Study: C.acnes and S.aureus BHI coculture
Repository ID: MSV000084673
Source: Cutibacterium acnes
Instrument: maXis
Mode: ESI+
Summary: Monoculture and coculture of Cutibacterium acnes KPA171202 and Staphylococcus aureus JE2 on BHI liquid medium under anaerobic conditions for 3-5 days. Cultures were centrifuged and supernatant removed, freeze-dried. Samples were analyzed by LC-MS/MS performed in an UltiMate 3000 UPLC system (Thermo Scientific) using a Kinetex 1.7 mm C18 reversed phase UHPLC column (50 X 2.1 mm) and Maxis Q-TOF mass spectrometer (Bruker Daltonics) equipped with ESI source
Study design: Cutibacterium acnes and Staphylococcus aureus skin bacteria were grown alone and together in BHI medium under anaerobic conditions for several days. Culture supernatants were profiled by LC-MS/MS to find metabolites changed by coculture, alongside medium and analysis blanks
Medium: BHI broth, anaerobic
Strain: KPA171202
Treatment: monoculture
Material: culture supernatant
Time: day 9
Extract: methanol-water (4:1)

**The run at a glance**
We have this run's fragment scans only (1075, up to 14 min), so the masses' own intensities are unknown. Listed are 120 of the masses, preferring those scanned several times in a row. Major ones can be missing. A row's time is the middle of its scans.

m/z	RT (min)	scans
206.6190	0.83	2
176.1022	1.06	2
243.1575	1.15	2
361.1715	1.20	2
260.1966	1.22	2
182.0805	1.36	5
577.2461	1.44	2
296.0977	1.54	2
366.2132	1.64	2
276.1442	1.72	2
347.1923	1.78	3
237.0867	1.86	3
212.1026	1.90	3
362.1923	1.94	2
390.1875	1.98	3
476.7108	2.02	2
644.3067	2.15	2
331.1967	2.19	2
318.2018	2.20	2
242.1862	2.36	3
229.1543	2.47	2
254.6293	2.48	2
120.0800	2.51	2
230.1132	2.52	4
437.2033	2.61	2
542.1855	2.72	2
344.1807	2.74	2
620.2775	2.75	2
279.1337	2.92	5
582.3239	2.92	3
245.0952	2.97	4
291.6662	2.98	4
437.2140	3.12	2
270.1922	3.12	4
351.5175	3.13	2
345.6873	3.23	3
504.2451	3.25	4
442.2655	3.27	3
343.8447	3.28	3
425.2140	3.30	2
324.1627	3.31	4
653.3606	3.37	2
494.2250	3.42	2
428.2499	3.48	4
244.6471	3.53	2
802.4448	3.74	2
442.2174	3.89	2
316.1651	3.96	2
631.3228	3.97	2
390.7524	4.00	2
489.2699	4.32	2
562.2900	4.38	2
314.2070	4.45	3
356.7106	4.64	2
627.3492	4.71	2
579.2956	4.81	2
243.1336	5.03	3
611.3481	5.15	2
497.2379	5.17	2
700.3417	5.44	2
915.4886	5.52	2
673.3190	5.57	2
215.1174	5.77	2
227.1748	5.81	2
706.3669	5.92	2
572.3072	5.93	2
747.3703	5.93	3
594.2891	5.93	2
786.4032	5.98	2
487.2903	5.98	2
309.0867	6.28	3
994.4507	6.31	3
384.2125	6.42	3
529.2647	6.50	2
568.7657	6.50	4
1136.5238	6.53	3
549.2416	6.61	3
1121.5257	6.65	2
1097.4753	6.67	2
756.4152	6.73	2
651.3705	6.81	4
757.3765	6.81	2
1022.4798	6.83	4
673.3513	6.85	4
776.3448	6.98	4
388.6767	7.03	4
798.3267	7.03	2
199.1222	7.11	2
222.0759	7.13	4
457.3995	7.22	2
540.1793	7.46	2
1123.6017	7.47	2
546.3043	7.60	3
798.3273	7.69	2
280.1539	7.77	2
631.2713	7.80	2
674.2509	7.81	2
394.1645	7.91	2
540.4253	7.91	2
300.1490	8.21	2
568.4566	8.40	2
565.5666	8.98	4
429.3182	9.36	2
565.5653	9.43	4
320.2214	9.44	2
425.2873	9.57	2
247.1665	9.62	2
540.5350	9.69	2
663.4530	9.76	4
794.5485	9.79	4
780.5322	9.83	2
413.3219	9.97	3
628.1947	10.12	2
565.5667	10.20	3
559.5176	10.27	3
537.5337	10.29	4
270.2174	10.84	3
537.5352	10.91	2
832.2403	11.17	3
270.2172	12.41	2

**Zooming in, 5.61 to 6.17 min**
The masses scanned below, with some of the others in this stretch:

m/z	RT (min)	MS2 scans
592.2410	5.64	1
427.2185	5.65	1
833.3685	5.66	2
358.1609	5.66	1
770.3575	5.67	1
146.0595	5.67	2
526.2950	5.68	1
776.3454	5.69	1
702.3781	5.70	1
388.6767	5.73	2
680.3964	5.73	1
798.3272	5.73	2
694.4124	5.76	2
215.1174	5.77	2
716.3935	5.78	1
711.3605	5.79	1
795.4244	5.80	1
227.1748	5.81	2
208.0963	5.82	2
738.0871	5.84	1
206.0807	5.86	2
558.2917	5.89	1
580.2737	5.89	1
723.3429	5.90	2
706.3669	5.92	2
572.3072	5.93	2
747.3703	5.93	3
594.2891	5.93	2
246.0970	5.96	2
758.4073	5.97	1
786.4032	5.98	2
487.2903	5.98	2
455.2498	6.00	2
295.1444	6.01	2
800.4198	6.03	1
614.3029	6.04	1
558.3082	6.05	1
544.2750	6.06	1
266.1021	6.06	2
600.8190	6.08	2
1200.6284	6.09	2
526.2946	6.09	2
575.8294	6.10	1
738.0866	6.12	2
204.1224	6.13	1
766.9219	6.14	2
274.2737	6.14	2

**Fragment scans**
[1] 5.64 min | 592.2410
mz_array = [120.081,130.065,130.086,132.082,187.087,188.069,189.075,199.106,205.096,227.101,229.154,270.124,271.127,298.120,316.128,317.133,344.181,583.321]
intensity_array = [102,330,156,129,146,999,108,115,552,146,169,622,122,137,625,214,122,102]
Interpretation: Ion formula probably C30H34N5O8+.
Annotated peaks:
- 120.081 C8H10N+
- 130.065 C9H8N+
- 130.086 C6H12NO2+
- 188.069 C11H10NO2+
- 199.106 C9H15N2O3+
- 205.096 C11H13N2O2+
- 227.101 C10H15N2O4+
- 229.154 C11H21N2O3+
- 270.124 C17H18O3+•
- 316.128 C16H18N3O4+
- 344.181 C15H26N3O6+
Chance of each structure:
- O=C(O)CCC(NC(=O)C(Cc1c[nH]c2ccccc12)NC(=O)C1CCC(=O)N1)C(=O)NC(Cc1ccccc1)C(=O)O as [M+H]+ (in silico), p=0.06
- NC(CCC(=O)O)C(=O)NC(Cc1c[nH]c2ccccc12)C(=O)NC(CCC(=O)O)C(=O)NC(Cc1ccccc1)C(=O)O as [M+H-H2O]+ (in silico), p=0.04
- other, p=0.90

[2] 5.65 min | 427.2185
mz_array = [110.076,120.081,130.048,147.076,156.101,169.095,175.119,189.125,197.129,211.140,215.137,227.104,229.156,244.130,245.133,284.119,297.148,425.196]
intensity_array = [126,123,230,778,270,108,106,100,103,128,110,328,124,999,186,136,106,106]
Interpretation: Fragments with one fitting formula: 156.101 C8H14NO2+, 147.076 C5H11N2O3+.

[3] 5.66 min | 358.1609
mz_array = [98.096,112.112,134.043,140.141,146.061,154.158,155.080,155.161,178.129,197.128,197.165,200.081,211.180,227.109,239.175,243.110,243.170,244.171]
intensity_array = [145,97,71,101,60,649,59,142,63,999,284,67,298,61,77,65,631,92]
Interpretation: Likely formula C15H23N3O7 ([M+H]+, ion C15H24N3O7+). This scan alone may not settle the call.
Annotated peaks:
- 98.096 C6H12N+
- 112.112 C7H14N+
- 134.043 C4H8NO4+
- 154.158 C10H20N+
- 155.080 C7H11N2O2+
- 197.128 C10H17N2O2+
- 211.180 C12H23N2O+
- 239.175 C13H23N2O2+
- 243.170 C12H23N2O3+

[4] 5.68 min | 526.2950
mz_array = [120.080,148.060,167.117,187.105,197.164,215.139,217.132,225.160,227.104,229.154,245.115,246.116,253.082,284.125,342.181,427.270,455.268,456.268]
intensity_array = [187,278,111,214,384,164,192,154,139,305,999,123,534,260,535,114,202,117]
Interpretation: Fragments with one fitting formula: 167.117 C9H15N2O+, 120.080 C8H10N+.

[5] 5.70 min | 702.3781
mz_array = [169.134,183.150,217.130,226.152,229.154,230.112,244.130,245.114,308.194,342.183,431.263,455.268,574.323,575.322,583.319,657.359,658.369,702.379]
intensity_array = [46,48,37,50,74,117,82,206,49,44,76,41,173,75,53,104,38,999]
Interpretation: Likely formula C32H53N7O9 ([M+Na]+, ion C32H53N7NaO9+). This ion alone may not settle the call.
Annotated peaks:
- 217.130 C11H18N2NaO+
- 702.379 precursor

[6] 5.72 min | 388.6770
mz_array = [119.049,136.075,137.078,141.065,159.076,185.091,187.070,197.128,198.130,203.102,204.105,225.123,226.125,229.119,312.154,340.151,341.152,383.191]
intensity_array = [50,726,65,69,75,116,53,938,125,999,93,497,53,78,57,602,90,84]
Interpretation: Fragments with one fitting formula: 159.076 C6H11N2O3+, 141.065 C6H9N2O2+, 136.075 C8H10NO+.

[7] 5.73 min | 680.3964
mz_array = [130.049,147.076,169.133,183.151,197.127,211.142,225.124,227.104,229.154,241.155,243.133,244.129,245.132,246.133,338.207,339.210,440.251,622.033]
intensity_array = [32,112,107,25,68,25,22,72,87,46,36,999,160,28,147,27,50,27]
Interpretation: Elutes with scan 5, and the two masses fit one molecule, C32H53N7O9, as [M+Na]+ there and [M+H]+ here. That would make the ion C32H54N7O9+.
Annotated peaks:
- 147.076 C5H11N2O3+
- 169.133 C9H17N2O+
- 197.127 C10H17N2O2+
- 229.154 C11H21N2O3+

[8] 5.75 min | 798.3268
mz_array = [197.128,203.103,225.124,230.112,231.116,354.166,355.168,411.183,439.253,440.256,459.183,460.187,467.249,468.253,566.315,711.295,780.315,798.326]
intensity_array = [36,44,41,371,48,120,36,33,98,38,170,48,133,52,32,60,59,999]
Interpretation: Likely formula C35H49N7O13 ([M+Na]+, ion C35H49N7NaO13+). This ion alone may not settle the call.
Annotated peaks:
- 197.128 C10H17N2O2+
- 225.124 C14H18NaO+
- 230.112 C9H16N3O4+
- 780.315 C35H47N7NaO12+ (loss of H2O)
- 798.326 precursor

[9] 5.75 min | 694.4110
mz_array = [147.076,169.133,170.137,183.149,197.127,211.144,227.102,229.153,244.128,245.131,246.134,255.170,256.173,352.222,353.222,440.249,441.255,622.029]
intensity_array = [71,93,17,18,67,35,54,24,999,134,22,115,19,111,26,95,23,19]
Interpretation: Likely formula C33H55N7O9 ([M+H]+, ion C33H56N7O9+).
Annotated peaks:
- 147.076 C5H11N2O3+
- 169.133 C9H17N2O+
- 197.127 C10H17N2O2+
- 255.170 C13H23N2O3+

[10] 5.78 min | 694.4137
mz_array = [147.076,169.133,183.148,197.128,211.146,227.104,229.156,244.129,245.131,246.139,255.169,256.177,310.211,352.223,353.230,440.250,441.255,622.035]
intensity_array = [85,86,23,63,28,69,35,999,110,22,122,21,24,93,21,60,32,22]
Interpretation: Likely formula C33H55N7O9 ([M+H]+, ion C33H56N7O9+).
Annotated peaks:
- 147.076 C5H11N2O3+
- 169.133 C9H17N2O+
- 197.128 C10H17N2O2+
- 255.169 C13H23N2O3+

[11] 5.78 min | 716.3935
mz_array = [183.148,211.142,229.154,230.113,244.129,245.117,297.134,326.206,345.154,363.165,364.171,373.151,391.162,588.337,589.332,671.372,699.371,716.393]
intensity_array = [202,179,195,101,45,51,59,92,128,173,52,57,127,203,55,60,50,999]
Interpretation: Elutes with scan 9, and the two masses fit one molecule, C33H55N7O9, as [M+H]+ there and [M+Na]+ here. So this ion is probably C33H55N7NaO9+.
Annotated peaks:
- 183.148 C10H19N2O+
- 211.142 C11H19N2O2+
- 229.154 C11H21N2O3+
- 588.337 C30H46N5O7+
- 671.372 C32H52N6NaO8+ (loss of CH3NO)
- 716.393 precursor

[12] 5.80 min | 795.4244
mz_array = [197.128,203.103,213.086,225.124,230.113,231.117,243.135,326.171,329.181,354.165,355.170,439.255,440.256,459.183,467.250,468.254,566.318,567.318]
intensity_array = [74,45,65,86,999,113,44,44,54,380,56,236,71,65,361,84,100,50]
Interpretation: Likely formula C36H58N8O12 ([M+H]+, ion C36H59N8O12+).
Annotated peaks:
- 197.128 C10H17N2O2+
- 203.103 C9H11N6+
- 243.135 C12H15N6+
- 326.171 C16H20N7O+
Chance of each structure for C36H58N8O12 [M+H]+:
- CCC(C)C(NC(=O)C(CCC(=O)O)NC(=O)C(CC(C)C)NC(=O)C1CCC(=O)N1)C(=O)NC(C(=O)N1CCCC1C(=O)NC(CC(N)=O)C(=O)O)C(C)C (in silico), p=0.08
- CCC(C)C(NC(=O)C1CCC(=O)N1)C(=O)NC(CCC(=O)O)C(=O)NC(C(=O)NC(C(=O)N1CCCC1C(=O)NC(CC(N)=O)C(=O)O)C(C)C)C(C)CC (in silico), p=0.03
- other, p=0.89

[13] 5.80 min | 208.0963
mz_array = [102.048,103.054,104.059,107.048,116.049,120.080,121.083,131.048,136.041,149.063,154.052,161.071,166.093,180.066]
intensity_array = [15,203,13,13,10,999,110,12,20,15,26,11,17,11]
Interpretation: Likely N-acetylphenylalanine, CC(=O)NC(Cc1ccccc1)C(=O)O (C11H13NO3, [M+H]+). Likely class: Carboxylic acids and derivatives.
Annotated peaks:
- 103.054 C8H7+
- 120.080 C8H10N+ phenylalanine immonium
Chance of each structure for C11H13NO3 [M+H]+:
- N-acetylphenylalanine, CC(=O)NC(Cc1ccccc1)C(=O)O, p=0.90
- other, p=0.10

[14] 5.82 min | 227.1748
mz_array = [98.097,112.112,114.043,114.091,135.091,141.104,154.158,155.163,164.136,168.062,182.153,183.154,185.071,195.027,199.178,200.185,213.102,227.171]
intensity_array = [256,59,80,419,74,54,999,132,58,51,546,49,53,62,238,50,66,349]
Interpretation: Ion formula probably C12H23N2O2+. This scan alone may not settle the call.
Annotated peaks:
- 112.112 C7H14N+
- 114.091 C6H12NO+
- 154.158 C10H20N+ (loss of C2H3NO2)
- 182.153 C11H20NO+ (loss of CH3NO)
Chance of each structure for C12H22N2O2 [M+H]+:
- Cyclo(L-leucyl-leucyl), CC(C)CC1NC(=O)C(CC(C)C)NC1=O, p=0.13
- cyclo(L-isoleucyl-isoleucyl), CCC(C)C1NC(=O)C(C(C)CC)NC1=O, p=0.04
- 1,8-diazacyclotetradeca-7,14-diene-7,14-diol, OC1=NCCCCCC(O)=NCCCCC1, p=0.04
- other, p=0.79

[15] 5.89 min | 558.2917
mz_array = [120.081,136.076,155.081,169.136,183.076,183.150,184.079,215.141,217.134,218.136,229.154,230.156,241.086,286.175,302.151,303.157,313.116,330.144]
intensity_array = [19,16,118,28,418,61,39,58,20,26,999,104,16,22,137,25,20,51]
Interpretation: Likely formula C28H39N5O7 ([M+H]+, ion C28H40N5O7+).
Annotated peaks:
- 155.081 C7H11N2O2+
- 183.076 C8H11N2O3+
- 229.154 C11H21N2O3+

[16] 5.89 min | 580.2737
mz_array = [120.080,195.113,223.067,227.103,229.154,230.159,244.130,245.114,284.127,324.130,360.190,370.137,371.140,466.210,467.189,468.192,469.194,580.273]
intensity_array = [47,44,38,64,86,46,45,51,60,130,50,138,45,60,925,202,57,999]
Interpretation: Elutes with scan 15, and the two masses fit one molecule, C28H39N5O7, as [M+H]+ there and [M+Na]+ here. That would make the ion C28H39N5NaO7+.
Annotated peaks:
- 120.080 C8H10N+
- 223.067 C8H12N2NaO4+
- 227.103 C13H16NaO2+
- 230.159 C9H20N5O2+
- 244.130 C13H19NNaO2+
- 245.114 C13H18NaO3+
- 284.127 C17H18NO3+
- 324.130 C16H19N3NaO3+
- 580.273 precursor
Chance of each structure for C28H39N5O7 [M+Na]+:
- CCC(C)C(NC(=O)C1CCCN1C(=O)C(Cc1ccccc1)NC(=O)C(C)NC(=O)C1CCC(=O)N1)C(=O)O (in silico), p=0.15
- CC(C)CC(NC(=O)C1CCCN1C(=O)C(Cc1ccccc1)NC(=O)C(C)NC(=O)C1CCC(=O)N1)C(=O)O (in silico), p=0.06
- other, p=0.79

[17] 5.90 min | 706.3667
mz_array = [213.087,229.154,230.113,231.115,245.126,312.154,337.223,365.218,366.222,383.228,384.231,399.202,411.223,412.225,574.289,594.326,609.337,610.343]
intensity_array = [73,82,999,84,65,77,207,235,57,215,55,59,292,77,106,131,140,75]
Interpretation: Formula candidates: C37H53N3NaO9+, score 0.10.

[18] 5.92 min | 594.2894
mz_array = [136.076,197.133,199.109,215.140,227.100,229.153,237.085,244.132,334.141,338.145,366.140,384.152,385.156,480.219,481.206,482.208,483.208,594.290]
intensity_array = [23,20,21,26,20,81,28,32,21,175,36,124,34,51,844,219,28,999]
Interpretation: Ion formula probably C29H41N5NaO7+.
Annotated peaks:
- 229.153 C11H21N2O3+
- 480.219 C23H31N5NaO5+
- 594.290 precursor

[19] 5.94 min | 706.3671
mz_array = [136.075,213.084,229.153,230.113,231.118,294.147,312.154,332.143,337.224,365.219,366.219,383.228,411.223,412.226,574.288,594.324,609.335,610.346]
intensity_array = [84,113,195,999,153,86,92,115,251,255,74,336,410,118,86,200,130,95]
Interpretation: Fragments with one fitting formula: 136.075 C8H10NO+. Formula candidates: C37H53N3NaO9+, score 0.10.

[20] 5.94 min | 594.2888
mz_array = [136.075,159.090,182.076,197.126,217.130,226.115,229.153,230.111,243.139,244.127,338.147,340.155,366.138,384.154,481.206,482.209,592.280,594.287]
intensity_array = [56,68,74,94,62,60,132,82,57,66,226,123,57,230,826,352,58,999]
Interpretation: Ion formula probably C29H41N5NaO7+.
Annotated peaks:
- 136.075 C8H10NO+
- 159.090 C10H11N2+
- 182.076 C4H12N3O5+
- 217.130 C11H18N2NaO+
- 226.115 C8H17N3NaO3+
- 229.153 C11H21N2O3+
- 594.287 precursor

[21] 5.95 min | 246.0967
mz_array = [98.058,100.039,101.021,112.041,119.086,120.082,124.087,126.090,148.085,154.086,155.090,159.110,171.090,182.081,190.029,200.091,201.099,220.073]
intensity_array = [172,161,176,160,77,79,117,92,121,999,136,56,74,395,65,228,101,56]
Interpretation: Ion formula probably C10H16NO6+. This scan alone may not settle the call.
Annotated peaks:
- 100.039 C4H6NO2+
- 119.086 C9H11+
- 154.086 C8H12NO2+ (loss of C2H4O4)
- 200.091 C9H14NO4+ (loss of CH2O2)

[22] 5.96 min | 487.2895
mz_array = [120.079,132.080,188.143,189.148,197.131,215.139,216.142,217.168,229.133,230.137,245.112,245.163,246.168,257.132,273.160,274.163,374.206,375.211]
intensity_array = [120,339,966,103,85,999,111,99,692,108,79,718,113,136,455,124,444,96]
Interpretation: Likely formula C26H38N4O5 ([M+H]+, ion C26H39N4O5+). This scan alone may not settle the call.
Annotated peaks:
- 120.079 C8H10N+
- 132.080 C9H10N+
- 188.143 C13H18N+
- 197.131 C15H17+
- 217.168 C14H21N2+
- 229.133 C14H17N2O+
- 245.112 C10H17N2O5+
- 245.163 C15H21N2O+
- 257.132 C20H17+
- 374.206 C20H28N3O4+

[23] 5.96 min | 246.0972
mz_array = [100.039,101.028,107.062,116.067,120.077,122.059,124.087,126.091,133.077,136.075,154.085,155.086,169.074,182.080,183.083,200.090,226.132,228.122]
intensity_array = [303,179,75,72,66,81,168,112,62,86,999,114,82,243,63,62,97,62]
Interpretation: Ion formula probably C10H16NO6+.
Annotated peaks:
- 100.039 C4H6NO2+
- 122.059 C7H8NO+
- 126.091 C7H12NO+
- 136.075 C8H10NO+
- 154.085 C8H12NO2+ (loss of C2H4O4)
- 182.080 C9H12NO3+ (loss of CH2O2 + H2O)
- 200.090 C9H14NO4+ (loss of CH2O2)

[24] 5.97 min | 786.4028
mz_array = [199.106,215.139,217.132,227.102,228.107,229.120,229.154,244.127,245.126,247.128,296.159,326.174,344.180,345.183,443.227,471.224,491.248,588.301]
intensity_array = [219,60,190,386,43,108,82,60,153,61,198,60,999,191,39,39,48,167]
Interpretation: Likely formula C38H55N7O11 ([M+H]+, ion C38H56N7O11+).
Annotated peaks:
- 199.106 C9H15N2O3+
- 215.139 C10H19N2O3+
- 217.132 C13H17N2O+
- 229.120 C13H15N3O+•
- 229.154 C11H21N2O3+
- 244.127 C10H18N3O4+
- 245.126 C12H15N5O+•
- 326.174 C20H24NO3+
- 588.301 C29H42N5O8+

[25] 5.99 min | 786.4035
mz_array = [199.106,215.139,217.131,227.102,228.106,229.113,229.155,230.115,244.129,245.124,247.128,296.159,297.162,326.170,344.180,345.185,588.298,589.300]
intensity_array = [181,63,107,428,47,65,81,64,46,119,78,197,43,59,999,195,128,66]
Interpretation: Likely formula C38H55N7O11 ([M+H]+, ion C38H56N7O11+).
Annotated peaks:
- 199.106 C9H15N2O3+
- 227.102 C10H15N2O4+
- 229.113 C5H17N4O6+
- 244.129 C11H14N7+
- 245.124 C9H17N4O4+
- 296.159 C14H22N3O4+
- 589.300 C33H41N4O6+

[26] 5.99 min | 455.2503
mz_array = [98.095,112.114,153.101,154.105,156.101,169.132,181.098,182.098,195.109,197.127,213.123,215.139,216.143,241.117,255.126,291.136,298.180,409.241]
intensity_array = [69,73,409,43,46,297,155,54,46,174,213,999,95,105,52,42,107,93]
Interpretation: Ion formula probably C21H35N4O7+.
Annotated peaks:
- 98.095 C6H12N+
- 153.101 C8H13N2O+
- 156.101 C8H14NO2+
- 169.132 C9H17N2O+
- 197.127 C10H17N2O2+
- 213.123 C10H17N2O3+
- 241.117 C11H17N2O4+
- 298.180 C19H24NO2+
- 409.241 C20H33N4O5+ (loss of CH2O2)

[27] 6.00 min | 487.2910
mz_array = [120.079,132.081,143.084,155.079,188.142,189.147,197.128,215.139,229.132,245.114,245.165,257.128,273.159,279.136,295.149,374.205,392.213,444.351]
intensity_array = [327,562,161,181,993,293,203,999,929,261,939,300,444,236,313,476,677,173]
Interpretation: Likely formula C26H38N4O5 ([M+H]+, ion C26H39N4O5+). This scan alone may not settle the call.
Annotated peaks:
- 120.079 C8H10N+
- 132.081 C9H10N+
- 188.142 C13H18N+
- 197.128 C10H17N2O2+
- 229.132 C14H17N2O+
- 245.114 C13H15N3O2+•
- 257.128 C15H17N2O2+
- 273.159 C16H21N2O2+
- 279.136 C19H19O2+
- 374.205 C20H28N3O4+

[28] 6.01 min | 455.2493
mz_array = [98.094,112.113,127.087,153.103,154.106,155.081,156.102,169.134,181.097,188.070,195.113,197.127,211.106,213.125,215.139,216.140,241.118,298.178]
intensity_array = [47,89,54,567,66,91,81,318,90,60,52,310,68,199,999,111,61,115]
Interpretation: Fragments with one fitting formula: 156.102 C8H14NO2+, 155.081 C7H11N2O2+.

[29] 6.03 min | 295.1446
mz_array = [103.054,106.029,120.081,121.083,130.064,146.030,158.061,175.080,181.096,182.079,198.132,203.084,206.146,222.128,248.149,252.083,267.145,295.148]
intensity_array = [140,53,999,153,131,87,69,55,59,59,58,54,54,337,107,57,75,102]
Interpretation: Likely formula C18H18N2O2 ([M+H]+, ion C18H19N2O2+). This scan alone may not settle the call.
Annotated peaks:
- 103.054 C8H7+
- 106.029 C6H4NO+
- 120.081 C8H10N+
- 130.064 C9H8N+
- 181.096 C9H13N2O2+
- 203.084 C16H11+ (loss of C2H8N2O2)

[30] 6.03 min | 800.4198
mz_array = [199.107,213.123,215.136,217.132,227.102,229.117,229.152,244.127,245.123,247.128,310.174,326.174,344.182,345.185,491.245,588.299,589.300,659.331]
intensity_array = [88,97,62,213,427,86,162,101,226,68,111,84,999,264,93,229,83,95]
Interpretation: Likely formula C39H57N7O11 ([M+H]+, ion C39H58N7O11+).
Annotated peaks:
- 199.107 C9H15N2O3+
- 217.132 C13H17N2O+
- 227.102 C10H15N2O4+
- 229.117 C10H17N2O4+
- 244.127 C10H18N3O4+
- 245.123 C9H17N4O4+
- 310.174 C15H24N3O4+
- 326.174 C20H24NO3+
- 588.299 C29H42N5O8+

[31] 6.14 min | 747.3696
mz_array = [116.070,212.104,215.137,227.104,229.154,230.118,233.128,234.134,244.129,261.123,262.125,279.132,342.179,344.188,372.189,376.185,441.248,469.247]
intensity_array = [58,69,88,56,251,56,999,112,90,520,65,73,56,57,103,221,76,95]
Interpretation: Likely formula C39H50N6O9 ([M+H]+, ion C39H51N6O9+).

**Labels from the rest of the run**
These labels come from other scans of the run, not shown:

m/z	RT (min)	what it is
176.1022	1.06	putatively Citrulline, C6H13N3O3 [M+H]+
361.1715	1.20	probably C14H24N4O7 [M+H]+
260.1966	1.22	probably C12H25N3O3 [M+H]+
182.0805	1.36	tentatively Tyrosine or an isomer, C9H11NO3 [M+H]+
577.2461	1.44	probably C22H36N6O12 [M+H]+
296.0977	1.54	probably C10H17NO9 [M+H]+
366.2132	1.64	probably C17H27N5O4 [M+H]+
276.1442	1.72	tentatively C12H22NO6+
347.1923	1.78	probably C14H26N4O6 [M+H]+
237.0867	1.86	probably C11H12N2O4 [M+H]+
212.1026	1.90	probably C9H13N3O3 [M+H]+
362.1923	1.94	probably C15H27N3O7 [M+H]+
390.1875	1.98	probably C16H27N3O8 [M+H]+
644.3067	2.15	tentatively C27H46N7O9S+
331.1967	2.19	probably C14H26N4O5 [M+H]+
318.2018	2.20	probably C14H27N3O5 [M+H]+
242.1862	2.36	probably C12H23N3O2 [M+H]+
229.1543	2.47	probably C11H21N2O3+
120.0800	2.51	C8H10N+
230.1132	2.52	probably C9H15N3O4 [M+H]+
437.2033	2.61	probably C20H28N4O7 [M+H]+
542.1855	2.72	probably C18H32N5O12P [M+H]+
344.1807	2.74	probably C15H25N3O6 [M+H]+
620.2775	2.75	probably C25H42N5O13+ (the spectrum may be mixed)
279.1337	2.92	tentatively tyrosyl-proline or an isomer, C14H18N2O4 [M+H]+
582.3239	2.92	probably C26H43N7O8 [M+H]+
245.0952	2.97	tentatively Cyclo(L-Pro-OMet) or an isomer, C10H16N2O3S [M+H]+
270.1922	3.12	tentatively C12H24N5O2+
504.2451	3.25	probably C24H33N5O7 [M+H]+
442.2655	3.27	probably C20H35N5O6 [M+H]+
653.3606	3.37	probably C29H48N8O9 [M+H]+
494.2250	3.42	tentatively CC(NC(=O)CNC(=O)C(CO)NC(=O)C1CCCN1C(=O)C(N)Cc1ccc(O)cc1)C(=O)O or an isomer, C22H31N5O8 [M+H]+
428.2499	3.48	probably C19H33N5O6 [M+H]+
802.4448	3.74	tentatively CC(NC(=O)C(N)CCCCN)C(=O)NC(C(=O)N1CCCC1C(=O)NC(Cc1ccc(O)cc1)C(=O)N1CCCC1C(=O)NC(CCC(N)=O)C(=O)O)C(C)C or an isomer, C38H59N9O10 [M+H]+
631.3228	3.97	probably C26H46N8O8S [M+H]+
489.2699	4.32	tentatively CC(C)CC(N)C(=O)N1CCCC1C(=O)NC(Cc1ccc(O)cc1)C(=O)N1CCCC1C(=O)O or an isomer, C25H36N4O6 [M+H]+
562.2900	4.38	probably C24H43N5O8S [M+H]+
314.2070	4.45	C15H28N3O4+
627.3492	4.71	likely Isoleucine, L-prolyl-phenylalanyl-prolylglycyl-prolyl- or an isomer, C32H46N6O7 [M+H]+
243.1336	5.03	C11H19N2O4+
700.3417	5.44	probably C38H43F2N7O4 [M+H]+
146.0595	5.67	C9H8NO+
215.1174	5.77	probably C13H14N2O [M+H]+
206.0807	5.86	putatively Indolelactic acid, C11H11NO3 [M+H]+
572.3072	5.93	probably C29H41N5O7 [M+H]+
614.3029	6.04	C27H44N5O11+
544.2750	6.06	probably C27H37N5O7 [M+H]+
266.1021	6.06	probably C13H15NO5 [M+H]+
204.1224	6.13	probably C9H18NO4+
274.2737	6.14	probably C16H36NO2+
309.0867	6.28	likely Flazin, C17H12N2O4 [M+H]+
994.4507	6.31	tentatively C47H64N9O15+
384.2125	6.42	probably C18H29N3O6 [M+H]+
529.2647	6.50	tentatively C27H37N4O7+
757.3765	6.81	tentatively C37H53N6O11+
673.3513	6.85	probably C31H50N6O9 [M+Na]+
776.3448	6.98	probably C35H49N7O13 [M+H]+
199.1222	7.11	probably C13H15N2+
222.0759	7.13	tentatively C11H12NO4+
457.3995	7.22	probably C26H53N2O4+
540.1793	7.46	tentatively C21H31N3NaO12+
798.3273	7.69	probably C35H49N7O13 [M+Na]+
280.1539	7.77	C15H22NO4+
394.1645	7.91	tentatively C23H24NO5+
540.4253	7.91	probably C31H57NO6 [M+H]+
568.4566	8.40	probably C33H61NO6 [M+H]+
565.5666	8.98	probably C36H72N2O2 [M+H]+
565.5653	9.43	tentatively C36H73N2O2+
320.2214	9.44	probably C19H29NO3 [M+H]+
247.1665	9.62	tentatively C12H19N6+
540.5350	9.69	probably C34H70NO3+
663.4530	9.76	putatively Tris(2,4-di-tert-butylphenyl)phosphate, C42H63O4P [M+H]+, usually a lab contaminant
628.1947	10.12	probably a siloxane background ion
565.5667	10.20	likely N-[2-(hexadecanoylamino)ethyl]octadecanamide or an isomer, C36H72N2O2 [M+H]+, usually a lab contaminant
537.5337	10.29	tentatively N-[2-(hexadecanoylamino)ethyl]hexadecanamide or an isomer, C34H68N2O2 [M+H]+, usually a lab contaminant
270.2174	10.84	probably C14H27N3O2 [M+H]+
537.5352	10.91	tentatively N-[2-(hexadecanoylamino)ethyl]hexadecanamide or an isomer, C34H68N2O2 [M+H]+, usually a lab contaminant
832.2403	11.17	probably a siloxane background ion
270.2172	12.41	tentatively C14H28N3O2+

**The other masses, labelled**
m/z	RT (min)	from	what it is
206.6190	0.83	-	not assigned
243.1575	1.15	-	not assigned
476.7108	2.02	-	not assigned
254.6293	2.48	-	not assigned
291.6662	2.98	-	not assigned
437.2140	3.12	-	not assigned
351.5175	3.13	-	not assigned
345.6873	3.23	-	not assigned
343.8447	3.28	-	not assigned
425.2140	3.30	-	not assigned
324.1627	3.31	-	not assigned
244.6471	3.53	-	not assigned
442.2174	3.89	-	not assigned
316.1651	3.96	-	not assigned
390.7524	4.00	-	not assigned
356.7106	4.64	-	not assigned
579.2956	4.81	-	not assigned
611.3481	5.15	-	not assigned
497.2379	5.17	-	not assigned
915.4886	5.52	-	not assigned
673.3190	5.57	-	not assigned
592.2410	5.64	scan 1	tentatively C30H34N5O8+
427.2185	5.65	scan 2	not assigned
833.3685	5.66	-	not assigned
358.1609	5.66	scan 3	probably C15H23N3O7 [M+H]+
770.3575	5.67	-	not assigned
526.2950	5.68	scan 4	not assigned
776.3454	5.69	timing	probably [M+H]+ of the molecule that gives 798.3272 (C35H49N7O13)
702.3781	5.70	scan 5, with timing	probably [M+Na]+ of the molecule that gives 680.3964 (C32H53N7O9)
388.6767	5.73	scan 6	not assigned
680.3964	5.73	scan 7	probably C32H53N7O9 [M+H]+
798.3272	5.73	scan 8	probably C35H49N7O13 [M+Na]+
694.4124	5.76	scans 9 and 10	probably C33H55N7O9 [M+H]+
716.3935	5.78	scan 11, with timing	probably [M+Na]+ of the molecule that gives 694.4124 (C33H55N7O9)
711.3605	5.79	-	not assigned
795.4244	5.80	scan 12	probably C36H58N8O12 [M+H]+
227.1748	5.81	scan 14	tentatively C12H23N2O2+
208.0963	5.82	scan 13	likely N-acetylphenylalanine, C11H13NO3 [M+H]+
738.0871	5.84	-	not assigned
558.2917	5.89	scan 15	probably C28H39N5O7 [M+H]+
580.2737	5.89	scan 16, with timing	probably [M+Na]+ of the molecule that gives 558.2917 (C28H39N5O7)
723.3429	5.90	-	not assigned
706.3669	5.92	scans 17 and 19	not assigned
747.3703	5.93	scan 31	probably C39H50N6O9 [M+H]+
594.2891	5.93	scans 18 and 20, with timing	probably [M+Na]+ of the molecule that gives 572.3072 (C29H41N5O7)
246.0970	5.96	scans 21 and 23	tentatively C10H16NO6+
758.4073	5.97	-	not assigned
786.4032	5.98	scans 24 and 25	probably C38H55N7O11 [M+H]+
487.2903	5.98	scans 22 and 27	probably C26H38N4O5 [M+H]+
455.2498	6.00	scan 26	tentatively C21H35N4O7+
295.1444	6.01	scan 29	probably C18H18N2O2 [M+H]+
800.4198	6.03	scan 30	probably C39H57N7O11 [M+H]+
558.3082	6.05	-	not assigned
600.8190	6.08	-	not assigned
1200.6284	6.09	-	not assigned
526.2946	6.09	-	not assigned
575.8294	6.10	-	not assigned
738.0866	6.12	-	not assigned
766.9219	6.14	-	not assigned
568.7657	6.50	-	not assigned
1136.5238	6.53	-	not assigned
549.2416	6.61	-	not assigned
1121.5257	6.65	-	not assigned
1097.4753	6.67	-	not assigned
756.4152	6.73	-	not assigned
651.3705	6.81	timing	probably [M+H]+ of the molecule that gives 673.3513 (C31H50N6O9)
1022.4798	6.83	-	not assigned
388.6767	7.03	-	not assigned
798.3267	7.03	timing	probably [M+Na]+ of the molecule that gives 776.3448 (C35H49N7O13)
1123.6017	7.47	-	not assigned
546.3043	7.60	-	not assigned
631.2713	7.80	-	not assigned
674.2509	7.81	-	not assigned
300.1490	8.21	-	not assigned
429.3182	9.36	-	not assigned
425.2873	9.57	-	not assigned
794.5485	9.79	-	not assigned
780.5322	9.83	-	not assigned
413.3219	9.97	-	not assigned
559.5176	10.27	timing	probably [M+Na]+ of the molecule that gives 537.5337 (tentatively N-[2-(hexadecanoylamino)ethyl]hexadecanamide or an isomer), usually a lab contaminant

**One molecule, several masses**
- At 5.73 min, 2 masses probably come from one molecule, C32H53N7O9: 680.3964 [M+H]+ and 702.3781 [M+Na]+.
- At 5.73 min, 2 masses probably come from one molecule, C35H49N7O13: 798.3272 [M+Na]+ and 776.3454 [M+H]+.
- At 5.76 min, 2 masses probably come from one molecule, C33H55N7O9: 694.4124 [M+H]+ and 716.3935 [M+Na]+.
- At 5.89 min, 2 masses probably come from one molecule, C28H39N5O7: 558.2917 [M+H]+ and 580.2737 [M+Na]+.
- At 5.93 min, 2 masses probably come from one molecule, C29H41N5O7: 572.3072 [M+H]+ and 594.2891 [M+Na]+.
- At 6.85 min, 2 masses probably come from one molecule, C31H50N6O9: 673.3513 [M+Na]+ and 651.3705 [M+H]+.
- At 6.98 min, 2 masses probably come from one molecule, C35H49N7O13: 776.3448 [M+H]+ and 798.3267 [M+Na]+.
- At 10.29 min, 2 masses probably come from one molecule, tentatively N-[2-(hexadecanoylamino)ethyl]hexadecanamide or an isomer (C34H68N2O2), usually a lab contaminant: 537.5337 [M+H]+ and 559.5176 [M+Na]+.